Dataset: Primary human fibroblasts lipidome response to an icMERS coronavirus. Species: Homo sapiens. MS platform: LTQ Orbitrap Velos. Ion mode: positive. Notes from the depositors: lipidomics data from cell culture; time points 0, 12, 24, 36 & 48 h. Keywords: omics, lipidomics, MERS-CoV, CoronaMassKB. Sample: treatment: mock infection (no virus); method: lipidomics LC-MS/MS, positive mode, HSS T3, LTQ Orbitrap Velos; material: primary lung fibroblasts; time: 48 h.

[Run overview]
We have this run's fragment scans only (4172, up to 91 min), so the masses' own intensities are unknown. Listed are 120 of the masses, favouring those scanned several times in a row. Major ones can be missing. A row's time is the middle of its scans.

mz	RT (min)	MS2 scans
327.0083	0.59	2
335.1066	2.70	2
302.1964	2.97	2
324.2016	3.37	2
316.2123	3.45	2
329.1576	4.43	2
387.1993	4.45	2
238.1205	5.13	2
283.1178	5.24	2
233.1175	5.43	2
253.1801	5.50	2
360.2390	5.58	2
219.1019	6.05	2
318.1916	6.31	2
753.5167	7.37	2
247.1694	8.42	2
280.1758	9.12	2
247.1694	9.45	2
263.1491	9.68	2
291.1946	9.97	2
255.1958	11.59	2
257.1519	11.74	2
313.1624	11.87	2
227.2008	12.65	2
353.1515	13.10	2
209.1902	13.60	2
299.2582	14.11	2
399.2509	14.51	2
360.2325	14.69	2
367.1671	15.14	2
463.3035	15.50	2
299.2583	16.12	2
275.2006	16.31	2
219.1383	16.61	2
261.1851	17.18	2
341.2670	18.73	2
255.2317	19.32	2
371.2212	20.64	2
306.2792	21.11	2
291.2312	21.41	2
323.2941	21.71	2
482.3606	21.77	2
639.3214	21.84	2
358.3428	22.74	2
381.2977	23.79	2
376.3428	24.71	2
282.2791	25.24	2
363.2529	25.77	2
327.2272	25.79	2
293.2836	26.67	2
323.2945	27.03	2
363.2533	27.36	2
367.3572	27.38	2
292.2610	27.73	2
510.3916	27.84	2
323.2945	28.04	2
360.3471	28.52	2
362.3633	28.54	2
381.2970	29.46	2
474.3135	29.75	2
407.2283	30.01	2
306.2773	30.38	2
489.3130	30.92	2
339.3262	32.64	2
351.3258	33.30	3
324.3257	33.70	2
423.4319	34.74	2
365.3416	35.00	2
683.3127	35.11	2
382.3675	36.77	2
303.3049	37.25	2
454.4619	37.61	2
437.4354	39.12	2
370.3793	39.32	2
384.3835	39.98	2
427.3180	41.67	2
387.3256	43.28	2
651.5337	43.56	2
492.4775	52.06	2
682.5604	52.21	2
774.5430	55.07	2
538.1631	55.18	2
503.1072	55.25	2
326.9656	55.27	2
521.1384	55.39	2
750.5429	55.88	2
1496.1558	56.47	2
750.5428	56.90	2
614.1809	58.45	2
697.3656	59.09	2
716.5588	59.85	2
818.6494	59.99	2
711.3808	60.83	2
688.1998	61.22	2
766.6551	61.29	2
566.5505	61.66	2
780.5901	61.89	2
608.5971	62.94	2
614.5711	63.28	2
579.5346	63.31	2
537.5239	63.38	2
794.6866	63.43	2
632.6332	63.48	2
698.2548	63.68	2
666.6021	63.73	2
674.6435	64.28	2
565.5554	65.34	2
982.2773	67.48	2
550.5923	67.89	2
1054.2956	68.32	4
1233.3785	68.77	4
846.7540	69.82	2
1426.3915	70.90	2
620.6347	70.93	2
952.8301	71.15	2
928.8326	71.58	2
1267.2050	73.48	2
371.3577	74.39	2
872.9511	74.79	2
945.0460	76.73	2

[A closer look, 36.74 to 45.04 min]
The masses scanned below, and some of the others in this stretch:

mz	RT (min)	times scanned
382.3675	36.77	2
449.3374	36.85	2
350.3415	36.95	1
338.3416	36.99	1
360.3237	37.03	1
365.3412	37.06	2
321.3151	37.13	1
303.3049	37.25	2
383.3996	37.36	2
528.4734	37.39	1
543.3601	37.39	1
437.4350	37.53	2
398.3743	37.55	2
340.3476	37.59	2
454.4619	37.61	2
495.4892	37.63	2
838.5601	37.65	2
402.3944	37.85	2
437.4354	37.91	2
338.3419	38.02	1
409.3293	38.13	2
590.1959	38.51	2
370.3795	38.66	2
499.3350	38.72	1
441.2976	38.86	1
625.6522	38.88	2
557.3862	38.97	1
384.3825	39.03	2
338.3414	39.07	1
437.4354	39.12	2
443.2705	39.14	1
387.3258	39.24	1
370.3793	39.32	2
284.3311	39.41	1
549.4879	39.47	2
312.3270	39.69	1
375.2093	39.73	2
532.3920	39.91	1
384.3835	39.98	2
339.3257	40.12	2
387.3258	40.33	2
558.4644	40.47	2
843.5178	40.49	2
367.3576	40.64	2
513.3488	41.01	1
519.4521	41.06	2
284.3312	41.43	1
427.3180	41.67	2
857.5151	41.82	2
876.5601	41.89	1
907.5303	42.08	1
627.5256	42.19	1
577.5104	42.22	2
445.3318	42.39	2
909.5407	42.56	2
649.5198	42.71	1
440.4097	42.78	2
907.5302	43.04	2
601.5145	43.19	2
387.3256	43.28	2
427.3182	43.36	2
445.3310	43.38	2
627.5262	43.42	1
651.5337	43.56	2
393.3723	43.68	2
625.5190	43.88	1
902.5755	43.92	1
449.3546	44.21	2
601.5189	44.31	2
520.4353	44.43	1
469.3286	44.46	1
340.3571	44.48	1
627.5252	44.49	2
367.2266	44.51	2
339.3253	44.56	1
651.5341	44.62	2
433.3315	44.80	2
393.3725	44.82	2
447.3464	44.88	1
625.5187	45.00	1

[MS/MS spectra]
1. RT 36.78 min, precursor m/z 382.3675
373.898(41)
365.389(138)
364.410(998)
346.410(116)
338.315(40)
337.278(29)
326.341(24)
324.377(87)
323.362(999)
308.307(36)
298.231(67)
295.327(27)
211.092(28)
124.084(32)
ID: Tentative composition C24H48NO2+. Much of the strong signal is not assigned to this ion.

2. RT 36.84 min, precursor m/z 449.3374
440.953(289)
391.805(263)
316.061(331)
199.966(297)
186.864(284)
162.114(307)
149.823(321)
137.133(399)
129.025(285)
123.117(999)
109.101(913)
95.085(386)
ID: Tentative composition C26H45N2O4+. Estimated probability 0.61.
Peak formulas, by exact mass: 137.133 = C10H17+; 123.117 = C9H15+; 109.101 = C8H13+; 95.085 = C7H11+

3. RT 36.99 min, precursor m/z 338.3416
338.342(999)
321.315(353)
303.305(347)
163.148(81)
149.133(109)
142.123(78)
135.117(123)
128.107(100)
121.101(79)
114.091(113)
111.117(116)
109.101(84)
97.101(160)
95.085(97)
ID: C22H43NO, seen as [M+H]+: FA 22:1 amide. The chain is known only by its carbons and double bonds.
Peak formulas, by exact mass: 338.342 = C22H44NO+ precursor; 321.315 = C22H41O+ (loss of NH3); 303.305 = C22H39+ (loss of H2O + NH3); 163.148 = C12H19+; 149.133 = C11H17+; 142.123 = C8H16NO+; 135.117 = C10H15+; 128.107 = C7H14NO+; 121.101 = C9H13+; 114.091 = C6H12NO+; 111.117 = C8H15+; 109.101 = C8H13+; 97.101 = C7H13+

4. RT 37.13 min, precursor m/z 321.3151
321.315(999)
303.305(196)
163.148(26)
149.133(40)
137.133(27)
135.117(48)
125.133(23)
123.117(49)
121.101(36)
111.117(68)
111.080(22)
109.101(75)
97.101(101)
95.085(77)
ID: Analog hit: Lactobacillic acid | CCCCCCC1CC1CCCCCCCCCC(=O)O | [M+H-H2O]+ | delta +42.0470 | +C3H6. 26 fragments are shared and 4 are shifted. That gives C22H41O+.
Peak formulas, by exact mass: 321.315 = C22H41O+ precursor; 303.305 = C22H39+ (loss of H2O); 163.148 = C12H19+; 149.133 = C11H17+; 137.133 = C10H17+; 135.117 = C10H15+; 125.133 = C9H17+; 123.117 = C9H15+; 121.101 = C9H13+; 111.117 = C8H15+; 111.080 = C7H11O+; 109.101 = C8H13+; 97.101 = C7H13+; 95.085 = C7H11+

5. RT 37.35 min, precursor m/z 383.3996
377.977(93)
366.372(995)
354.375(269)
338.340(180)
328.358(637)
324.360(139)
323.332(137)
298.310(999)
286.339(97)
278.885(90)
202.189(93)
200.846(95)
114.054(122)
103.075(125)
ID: Ion C24H51N2O+, likely [M+H]+ of C24H50N2O; structure open. Estimated probability 0.75.
Peak formulas, by exact mass: 366.372 = C24H48NO+ (loss of NH3); 338.340 = C22H44NO+ (loss of C2H7N); 328.358 = C21H46NO+ (loss of C3H5N); 323.332 = C22H43O+ (loss of C2H8N2); 298.310 = C19H40NO+ (loss of C5H11N)
Candidates for C24H50N2O [M+H]+, with the chance of each: CCCCCCCCCCCCCCCCCCNCCCCNC(C)=O, p=11%; CCCCCCCCCCCCCCCCCCC(=O)NCCCCCN (in silico), p=7%; N-(2-aminoethyl)docosanamide, CCCCCCCCCCCCCCCCCCCCCC(=O)NCCN, p=4%; other, p=78%

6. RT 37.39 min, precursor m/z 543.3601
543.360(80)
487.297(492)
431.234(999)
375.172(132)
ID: Ion C33H52O4P+, likely [M+H]+ of C33H51O4P; structure open. Estimated probability 0.91.
Peak formulas, by exact mass: 543.360 = C33H52O4P+ precursor; 487.297 = C29H44O4P+ (loss of C4H8); 431.234 = C25H36O4P+; 375.172 = C21H28O4P+
Candidates for C33H51O4P [M+H]+, with the chance of each: CCC(C)OP1(=O)Oc2c(cc(C(C)(C)C)cc2C(C)(C)C)Cc2cc(C(C)(C)C)cc(C(C)(C)C)c2O1, p=11%; other, p=89%

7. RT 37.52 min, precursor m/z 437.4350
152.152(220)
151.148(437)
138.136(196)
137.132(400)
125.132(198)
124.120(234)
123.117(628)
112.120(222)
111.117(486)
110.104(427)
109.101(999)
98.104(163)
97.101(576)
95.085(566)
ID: Tentative composition C29H57O2+. Estimated probability 0.77.
Peak formulas, by exact mass: 151.148 = C11H19+; 137.132 = C10H17+; 125.132 = C9H17+; 123.117 = C9H15+; 111.117 = C8H15+; 109.101 = C8H13+; 97.101 = C7H13+; 95.085 = C7H11+

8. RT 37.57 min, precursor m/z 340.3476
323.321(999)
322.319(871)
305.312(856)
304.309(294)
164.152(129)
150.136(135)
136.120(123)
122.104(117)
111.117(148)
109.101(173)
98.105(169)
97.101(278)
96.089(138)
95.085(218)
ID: Mass differences fit NH3 to 323.321, H2O + NH3 to 305.312. Fragments with one fitting formula: 111.117 C8H15+, 109.101 C8H13+, 97.101 C7H13+, 95.085 C7H11+.

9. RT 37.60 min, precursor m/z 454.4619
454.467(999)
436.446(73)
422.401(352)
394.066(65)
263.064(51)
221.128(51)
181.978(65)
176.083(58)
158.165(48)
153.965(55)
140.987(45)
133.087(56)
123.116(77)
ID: Fragments with one fitting formula: 158.165 C8H20N3+, 123.116 C9H15+.

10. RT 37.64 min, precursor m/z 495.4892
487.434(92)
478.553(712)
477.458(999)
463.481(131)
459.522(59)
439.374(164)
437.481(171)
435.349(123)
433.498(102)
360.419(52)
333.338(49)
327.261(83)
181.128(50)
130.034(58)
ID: Tentative composition C31H63N2O2+. Another ion of the same compound would help confirm this.

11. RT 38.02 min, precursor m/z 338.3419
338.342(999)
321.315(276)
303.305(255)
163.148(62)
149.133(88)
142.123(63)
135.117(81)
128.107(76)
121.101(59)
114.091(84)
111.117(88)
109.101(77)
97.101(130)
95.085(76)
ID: [M+H]+ of FA 22:1 amide, C22H43NO; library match, given at the level the spectrum supports. Double-bond position and branching are not determined.
Peak formulas, by exact mass: 338.342 = C22H44NO+ precursor; 321.315 = C22H41O+ (loss of NH3); 303.305 = C22H39+ (loss of H2O + NH3); 163.148 = C12H19+; 149.133 = C11H17+; 142.123 = C8H16NO+; 135.117 = C10H15+; 128.107 = C7H14NO+; 121.101 = C9H13+; 114.091 = C6H12NO+; 111.117 = C8H15+; 109.101 = C8H13+; 97.101 = C7H13+

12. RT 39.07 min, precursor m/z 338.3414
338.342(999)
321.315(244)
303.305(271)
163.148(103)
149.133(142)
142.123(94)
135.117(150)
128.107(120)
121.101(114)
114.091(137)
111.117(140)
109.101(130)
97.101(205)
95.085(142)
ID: Ion C22H44NO+, likely [M+H]+ of C22H43NO; structure open. Estimated probability 0.97. Likely class: Fatty Acyls.
Peak formulas, by exact mass: 338.342 = C22H44NO+ precursor; 321.315 = C22H41O+ (loss of NH3); 303.305 = C22H39+ (loss of H2O + NH3); 163.148 = C12H19+; 149.133 = C11H17+; 142.123 = C8H16NO+; 135.117 = C10H15+; 128.107 = C7H14NO+; 121.101 = C9H13+; 114.091 = C6H12NO+; 111.117 = C8H15+; 109.101 = C8H13+; 97.101 = C7H13+; 95.085 = C7H11+

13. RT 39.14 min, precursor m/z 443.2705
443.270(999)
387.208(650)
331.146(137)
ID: Tentative composition C27H40O3P+. Estimated probability 0.55.
Peak formulas, by exact mass: 443.270 = C27H40O3P+ precursor; 387.208 = C23H32O3P+ (loss of C4H8); 331.146 = C19H24O3P+

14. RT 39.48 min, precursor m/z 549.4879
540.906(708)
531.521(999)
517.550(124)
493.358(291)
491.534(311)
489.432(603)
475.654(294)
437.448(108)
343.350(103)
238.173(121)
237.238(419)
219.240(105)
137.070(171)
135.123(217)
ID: The ion is C35H65O4+. A better scan would help confirm this. Much of the strong signal is not assigned to this ion.

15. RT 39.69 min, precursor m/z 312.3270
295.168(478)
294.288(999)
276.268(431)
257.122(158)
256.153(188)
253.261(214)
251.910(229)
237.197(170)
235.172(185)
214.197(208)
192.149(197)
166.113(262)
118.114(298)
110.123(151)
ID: Tentative composition C20H42NO+. A better scan would help confirm this. Much of the strong signal is not assigned to this ion.

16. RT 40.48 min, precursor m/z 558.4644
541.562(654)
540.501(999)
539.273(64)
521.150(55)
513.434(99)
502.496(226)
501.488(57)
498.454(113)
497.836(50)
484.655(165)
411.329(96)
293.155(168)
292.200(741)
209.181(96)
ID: The ion is C34H60N3O3+. A better scan would help confirm this.

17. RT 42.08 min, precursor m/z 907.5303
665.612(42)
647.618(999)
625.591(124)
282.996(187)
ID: The ion is C47H81NaO13P+. A better scan would help confirm this.

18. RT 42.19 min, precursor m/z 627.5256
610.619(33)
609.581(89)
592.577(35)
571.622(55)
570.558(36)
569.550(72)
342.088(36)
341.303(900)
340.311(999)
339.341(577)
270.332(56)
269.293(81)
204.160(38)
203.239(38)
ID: Tentative composition C41H69O4+. What was isolated is the M+2 isotope of that ion.

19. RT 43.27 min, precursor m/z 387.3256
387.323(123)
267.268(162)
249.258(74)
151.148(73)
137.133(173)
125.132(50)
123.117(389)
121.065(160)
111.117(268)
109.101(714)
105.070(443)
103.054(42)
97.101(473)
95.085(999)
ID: The ion is C26H43O2+. Estimated probability 0.99.
Peak formulas, by exact mass: 387.323 = C26H43O2+ precursor; 267.268 = C18H35O+; 249.258 = C18H33+; 151.148 = C11H19+; 137.133 = C10H17+; 125.132 = C9H17+; 123.117 = C9H15+; 121.065 = C8H9O+; 111.117 = C8H15+; 109.101 = C8H13+; 105.070 = C8H9+; 103.054 = C8H7+; 97.101 = C7H13+; 95.085 = C7H11+

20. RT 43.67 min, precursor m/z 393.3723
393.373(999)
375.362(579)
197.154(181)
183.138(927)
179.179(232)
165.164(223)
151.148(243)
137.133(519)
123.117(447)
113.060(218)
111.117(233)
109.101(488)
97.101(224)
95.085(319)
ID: Tentative composition C26H49O2+. Estimated probability 0.82.
Peak formulas, by exact mass: 393.373 = C26H49O2+ precursor; 375.362 = C26H47O+ (loss of H2O); 197.154 = C12H21O2+; 183.138 = C11H19O2+; 179.179 = C13H23+; 165.164 = C12H21+; 151.148 = C11H19+; 137.133 = C10H17+; 123.117 = C9H15+; 113.060 = C6H9O2+; 111.117 = C8H15+; 109.101 = C8H13+; 97.101 = C7H13+; 95.085 = C7H11+

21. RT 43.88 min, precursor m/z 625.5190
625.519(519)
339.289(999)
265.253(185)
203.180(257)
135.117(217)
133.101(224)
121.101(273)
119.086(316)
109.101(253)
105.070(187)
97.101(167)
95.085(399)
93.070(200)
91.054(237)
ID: Ion C41H69O4+, likely [M+H-H2O]+ of C41H70O5; structure open. Estimated probability 0.98. Likely class: Glycerolipids.
Peak formulas, by exact mass: 625.519 = C41H69O4+ precursor; 339.289 = C21H39O3+; 265.253 = C18H33O+; 203.180 = C15H23+; 135.117 = C10H15+; 133.101 = C10H13+; 121.101 = C9H13+; 119.086 = C9H11+; 109.101 = C8H13+; 105.070 = C8H9+; 97.101 = C7H13+; 95.085 = C7H11+; 93.070 = C7H9+; 91.054 = C7H7+

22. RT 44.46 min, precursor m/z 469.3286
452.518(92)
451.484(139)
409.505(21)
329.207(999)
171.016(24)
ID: Tentative composition C28H46NaO4+. Another ion of the same compound would help confirm this. Estimated probability 0.77.
Peak formulas, by exact mass: 329.207 = C19H30NaO3+

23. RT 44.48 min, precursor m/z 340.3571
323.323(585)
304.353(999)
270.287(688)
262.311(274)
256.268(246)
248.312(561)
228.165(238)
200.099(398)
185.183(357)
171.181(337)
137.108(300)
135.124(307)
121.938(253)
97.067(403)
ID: Mass differences fit C6H6 to 262.311.

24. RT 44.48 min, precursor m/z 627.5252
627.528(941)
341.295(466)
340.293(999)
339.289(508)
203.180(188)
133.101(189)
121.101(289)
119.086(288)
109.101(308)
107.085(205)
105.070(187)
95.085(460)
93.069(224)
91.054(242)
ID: Fragments with one fitting formula: 133.101 C10H13+, 121.101 C9H13+, 119.086 C9H11+, 109.101 C8H13+, 107.085 C8H11+, 105.070 C8H9+, 95.085 C7H11+, 93.069 C7H9+, 91.054 C7H7+.

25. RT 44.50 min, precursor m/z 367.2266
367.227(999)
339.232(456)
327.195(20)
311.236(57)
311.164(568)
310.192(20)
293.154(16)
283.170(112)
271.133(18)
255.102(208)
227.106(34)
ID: The ion is C24H31O3+. Estimated probability 0.99.
Peak formulas, by exact mass: 367.227 = C24H31O3+ precursor; 339.232 = C23H31O2+ (loss of CO); 311.236 = C22H31O+ (loss of C2O2); 311.164 = C20H23O3+ (loss of C4H8); 283.170 = C19H23O2+ (loss of C5H8O); 255.102 = C16H15O3+; 227.106 = C15H15O2+

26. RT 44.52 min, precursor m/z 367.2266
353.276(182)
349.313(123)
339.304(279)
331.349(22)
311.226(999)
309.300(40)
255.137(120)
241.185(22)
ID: The ion is C24H31O3+. A better scan would help confirm this. Much of the strong signal is not assigned to this ion.

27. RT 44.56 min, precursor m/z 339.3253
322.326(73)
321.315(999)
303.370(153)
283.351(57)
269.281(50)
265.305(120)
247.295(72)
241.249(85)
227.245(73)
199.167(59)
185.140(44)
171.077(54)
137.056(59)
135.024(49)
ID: Likely the lipid FA 22:1 (C22H42O2, [M+H]+). Estimated probability 0.77.
Peak formulas, by exact mass: 321.315 = C22H41O+ (loss of H2O)

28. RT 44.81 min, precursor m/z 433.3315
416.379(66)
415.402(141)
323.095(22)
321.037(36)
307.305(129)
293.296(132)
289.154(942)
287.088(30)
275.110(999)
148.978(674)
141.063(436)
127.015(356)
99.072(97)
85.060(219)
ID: Tentative composition C27H45O4+. A better scan would help confirm this. Much of the strong signal is not assigned to this ion.

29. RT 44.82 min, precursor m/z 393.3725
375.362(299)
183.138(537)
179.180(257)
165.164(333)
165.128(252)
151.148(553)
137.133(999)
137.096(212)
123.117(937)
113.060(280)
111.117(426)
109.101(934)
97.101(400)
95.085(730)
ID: Tentative composition C26H49O2+. Estimated probability 0.82.
Peak formulas, by exact mass: 375.362 = C26H47O+ (loss of H2O); 183.138 = C11H19O2+; 179.180 = C13H23+; 165.164 = C12H21+; 165.128 = C11H17O+; 151.148 = C11H19+; 137.133 = C10H17+; 137.096 = C9H13O+; 123.117 = C9H15+; 113.060 = C6H9O2+; 111.117 = C8H15+; 109.101 = C8H13+; 97.101 = C7H13+; 95.085 = C7H11+

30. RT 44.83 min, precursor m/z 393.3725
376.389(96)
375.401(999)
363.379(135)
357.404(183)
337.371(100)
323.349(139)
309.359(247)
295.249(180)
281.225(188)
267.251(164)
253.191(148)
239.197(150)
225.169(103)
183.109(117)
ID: Tentative composition C26H49O2+. A better scan would help confirm this. Much of the strong signal is not assigned to this ion.

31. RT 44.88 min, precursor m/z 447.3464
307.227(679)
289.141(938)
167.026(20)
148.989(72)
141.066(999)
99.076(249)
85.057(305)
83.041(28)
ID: Tentative composition C28H47O4+. A better scan would help confirm this. Much of the strong signal is not assigned to this ion.

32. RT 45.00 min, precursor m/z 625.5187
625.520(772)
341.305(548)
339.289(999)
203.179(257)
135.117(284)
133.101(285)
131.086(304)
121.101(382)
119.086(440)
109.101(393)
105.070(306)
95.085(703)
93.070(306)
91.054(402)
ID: Ion C41H69O4+, likely [M+H-H2O]+ of C41H70O5; structure open. Estimated probability 0.94. Likely class: Glycerolipids.
Peak formulas, by exact mass: 625.520 = C41H69O4+ precursor; 341.305 = C21H41O3+; 339.289 = C21H39O3+; 203.179 = C15H23+; 135.117 = C10H15+; 133.101 = C10H13+; 131.086 = C10H11+; 121.101 = C9H13+; 119.086 = C9H11+; 109.101 = C8H13+; 105.070 = C8H9+; 95.085 = C7H11+; 93.070 = C7H9+; 91.054 = C7H7+

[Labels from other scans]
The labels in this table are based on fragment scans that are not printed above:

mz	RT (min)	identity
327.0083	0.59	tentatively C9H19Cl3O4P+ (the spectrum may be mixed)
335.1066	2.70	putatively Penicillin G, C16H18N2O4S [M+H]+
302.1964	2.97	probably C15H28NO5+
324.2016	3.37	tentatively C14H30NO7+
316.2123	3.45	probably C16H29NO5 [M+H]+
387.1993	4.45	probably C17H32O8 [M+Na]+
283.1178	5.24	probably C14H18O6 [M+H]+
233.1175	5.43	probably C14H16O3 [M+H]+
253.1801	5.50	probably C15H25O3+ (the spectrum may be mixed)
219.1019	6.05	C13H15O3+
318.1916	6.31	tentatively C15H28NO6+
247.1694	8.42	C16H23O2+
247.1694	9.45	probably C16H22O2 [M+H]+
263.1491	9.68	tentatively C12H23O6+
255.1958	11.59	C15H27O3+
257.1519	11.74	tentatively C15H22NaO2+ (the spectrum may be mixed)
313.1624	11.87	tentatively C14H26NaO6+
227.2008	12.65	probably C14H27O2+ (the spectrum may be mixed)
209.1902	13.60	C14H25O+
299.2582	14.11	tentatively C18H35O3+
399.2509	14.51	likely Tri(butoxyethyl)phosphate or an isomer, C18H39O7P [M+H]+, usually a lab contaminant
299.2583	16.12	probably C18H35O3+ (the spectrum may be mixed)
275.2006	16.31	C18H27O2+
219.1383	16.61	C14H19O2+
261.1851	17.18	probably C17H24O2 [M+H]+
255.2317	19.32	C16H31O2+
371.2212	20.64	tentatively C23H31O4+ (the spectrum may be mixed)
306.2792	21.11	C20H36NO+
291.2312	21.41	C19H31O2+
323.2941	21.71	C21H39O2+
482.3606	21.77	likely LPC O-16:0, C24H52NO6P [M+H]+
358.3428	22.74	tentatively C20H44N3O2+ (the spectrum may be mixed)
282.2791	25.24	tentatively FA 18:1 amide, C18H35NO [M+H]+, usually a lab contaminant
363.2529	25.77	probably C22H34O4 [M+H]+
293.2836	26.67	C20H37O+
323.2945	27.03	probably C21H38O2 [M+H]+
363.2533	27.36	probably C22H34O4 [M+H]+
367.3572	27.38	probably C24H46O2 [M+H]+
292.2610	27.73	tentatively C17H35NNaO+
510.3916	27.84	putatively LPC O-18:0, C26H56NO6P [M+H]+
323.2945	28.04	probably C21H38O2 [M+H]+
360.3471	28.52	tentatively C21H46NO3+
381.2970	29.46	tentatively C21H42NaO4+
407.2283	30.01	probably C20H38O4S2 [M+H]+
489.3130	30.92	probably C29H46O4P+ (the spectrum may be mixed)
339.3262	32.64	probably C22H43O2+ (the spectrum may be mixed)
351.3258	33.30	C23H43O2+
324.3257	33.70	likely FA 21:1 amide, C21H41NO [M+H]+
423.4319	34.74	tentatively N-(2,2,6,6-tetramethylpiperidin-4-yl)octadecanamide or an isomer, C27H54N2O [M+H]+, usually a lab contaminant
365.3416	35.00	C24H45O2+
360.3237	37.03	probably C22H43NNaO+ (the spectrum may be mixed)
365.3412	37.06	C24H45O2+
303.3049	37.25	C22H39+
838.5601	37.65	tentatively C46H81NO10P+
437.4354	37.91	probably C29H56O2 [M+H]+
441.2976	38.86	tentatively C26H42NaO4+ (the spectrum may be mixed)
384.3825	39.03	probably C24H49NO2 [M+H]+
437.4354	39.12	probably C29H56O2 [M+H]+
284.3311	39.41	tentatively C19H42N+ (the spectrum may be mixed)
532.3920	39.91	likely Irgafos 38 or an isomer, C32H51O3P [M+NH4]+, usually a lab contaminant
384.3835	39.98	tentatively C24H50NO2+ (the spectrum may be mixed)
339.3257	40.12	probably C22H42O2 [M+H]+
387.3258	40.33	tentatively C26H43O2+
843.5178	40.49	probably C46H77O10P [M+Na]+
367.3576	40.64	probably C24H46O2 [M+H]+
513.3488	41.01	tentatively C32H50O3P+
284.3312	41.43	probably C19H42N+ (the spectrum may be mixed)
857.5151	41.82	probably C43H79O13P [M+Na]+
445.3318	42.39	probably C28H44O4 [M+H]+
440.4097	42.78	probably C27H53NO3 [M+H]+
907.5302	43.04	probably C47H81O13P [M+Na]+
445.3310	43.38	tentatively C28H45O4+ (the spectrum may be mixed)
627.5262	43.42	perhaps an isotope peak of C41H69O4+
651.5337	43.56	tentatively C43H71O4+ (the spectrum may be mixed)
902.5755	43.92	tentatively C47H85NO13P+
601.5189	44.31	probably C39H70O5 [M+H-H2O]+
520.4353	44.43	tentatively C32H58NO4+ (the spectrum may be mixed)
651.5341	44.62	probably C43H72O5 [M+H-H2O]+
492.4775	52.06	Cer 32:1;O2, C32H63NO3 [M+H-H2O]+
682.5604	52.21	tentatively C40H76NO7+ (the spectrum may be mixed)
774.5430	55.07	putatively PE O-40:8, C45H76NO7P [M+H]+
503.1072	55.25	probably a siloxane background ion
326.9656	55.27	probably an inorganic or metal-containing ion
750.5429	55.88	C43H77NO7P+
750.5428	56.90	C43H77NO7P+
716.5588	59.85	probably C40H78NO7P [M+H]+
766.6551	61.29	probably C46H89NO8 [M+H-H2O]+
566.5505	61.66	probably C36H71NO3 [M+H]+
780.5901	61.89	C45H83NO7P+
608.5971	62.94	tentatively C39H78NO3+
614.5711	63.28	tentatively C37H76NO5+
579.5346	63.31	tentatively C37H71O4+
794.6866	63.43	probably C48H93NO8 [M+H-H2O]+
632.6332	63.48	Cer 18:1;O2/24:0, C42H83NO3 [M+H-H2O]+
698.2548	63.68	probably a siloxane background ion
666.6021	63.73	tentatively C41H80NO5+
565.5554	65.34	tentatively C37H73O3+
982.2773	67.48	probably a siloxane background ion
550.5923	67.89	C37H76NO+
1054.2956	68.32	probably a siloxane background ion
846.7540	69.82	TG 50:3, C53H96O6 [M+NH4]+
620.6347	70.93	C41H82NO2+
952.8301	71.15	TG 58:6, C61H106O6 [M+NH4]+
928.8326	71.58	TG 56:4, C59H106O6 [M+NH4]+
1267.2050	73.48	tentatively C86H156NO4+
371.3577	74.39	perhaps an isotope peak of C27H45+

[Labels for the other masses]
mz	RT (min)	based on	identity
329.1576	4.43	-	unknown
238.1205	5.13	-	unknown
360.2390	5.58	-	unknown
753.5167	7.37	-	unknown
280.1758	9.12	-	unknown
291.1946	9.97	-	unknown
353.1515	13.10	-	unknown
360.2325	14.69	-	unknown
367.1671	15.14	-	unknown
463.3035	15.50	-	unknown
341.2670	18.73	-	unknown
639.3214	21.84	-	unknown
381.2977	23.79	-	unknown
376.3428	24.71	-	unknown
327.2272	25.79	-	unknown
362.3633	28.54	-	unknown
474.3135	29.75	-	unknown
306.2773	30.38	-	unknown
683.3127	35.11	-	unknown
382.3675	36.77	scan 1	tentatively C24H48NO2+ (the spectrum may be mixed)
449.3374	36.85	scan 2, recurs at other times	tentatively C26H45N2O4+ (perhaps background, or a peak's tail)
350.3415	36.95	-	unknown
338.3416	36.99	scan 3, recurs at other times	putatively FA 22:1 amide, C22H43NO [M+H]+, usually a lab contaminant (perhaps background, or a peak's tail)
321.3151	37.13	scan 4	C22H41O+
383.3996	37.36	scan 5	probably C24H50N2O [M+H]+
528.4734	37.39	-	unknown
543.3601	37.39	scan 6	probably C33H51O4P [M+H]+
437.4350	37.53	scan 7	tentatively C29H57O2+
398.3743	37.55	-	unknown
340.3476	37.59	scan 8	unknown
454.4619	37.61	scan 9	unknown
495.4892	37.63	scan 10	tentatively C31H63N2O2+
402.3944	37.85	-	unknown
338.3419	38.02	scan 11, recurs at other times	putatively FA 22:1 amide, C22H43NO [M+H]+, usually a lab contaminant (perhaps background, or a peak's tail)
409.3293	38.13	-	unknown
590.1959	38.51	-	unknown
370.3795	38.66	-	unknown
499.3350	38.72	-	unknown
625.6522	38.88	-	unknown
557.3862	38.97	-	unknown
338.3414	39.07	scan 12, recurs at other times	probably C22H43NO [M+H]+ (perhaps background, or a peak's tail)
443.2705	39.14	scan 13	tentatively C27H40O3P+
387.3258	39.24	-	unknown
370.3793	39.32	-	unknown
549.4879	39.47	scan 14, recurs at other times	probably C35H65O4+ (the spectrum may be mixed) (perhaps background, or a peak's tail)
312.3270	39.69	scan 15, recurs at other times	tentatively C20H42NO+ (the spectrum may be mixed) (perhaps background, or a peak's tail)
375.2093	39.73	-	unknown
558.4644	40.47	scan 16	probably C34H60N3O3+
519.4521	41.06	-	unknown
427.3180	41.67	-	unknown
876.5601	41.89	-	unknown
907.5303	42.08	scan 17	probably C47H81NaO13P+
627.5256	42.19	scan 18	perhaps an isotope peak of C41H69O4+
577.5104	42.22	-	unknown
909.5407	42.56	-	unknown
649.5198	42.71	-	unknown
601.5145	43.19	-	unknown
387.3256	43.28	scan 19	C26H43O2+
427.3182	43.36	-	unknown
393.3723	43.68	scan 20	tentatively C26H49O2+
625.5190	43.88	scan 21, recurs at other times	probably C41H70O5 [M+H-H2O]+ (perhaps background, or a peak's tail)
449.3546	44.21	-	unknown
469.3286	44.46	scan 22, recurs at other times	tentatively C28H46NaO4+ (perhaps background, or a peak's tail)
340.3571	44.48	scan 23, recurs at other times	unknown (perhaps background, or a peak's tail)
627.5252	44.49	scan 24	unknown
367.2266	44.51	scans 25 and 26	C24H31O3+
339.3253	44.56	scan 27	likely FA 22:1, C22H42O2 [M+H]+
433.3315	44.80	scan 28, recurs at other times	tentatively C27H45O4+ (the spectrum may be mixed) (perhaps background, or a peak's tail)
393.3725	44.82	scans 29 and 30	tentatively C26H49O2+
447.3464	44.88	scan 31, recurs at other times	tentatively C28H47O4+ (the spectrum may be mixed) (perhaps background, or a peak's tail)
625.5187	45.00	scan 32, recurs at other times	probably C41H70O5 [M+H-H2O]+ (perhaps background, or a peak's tail)
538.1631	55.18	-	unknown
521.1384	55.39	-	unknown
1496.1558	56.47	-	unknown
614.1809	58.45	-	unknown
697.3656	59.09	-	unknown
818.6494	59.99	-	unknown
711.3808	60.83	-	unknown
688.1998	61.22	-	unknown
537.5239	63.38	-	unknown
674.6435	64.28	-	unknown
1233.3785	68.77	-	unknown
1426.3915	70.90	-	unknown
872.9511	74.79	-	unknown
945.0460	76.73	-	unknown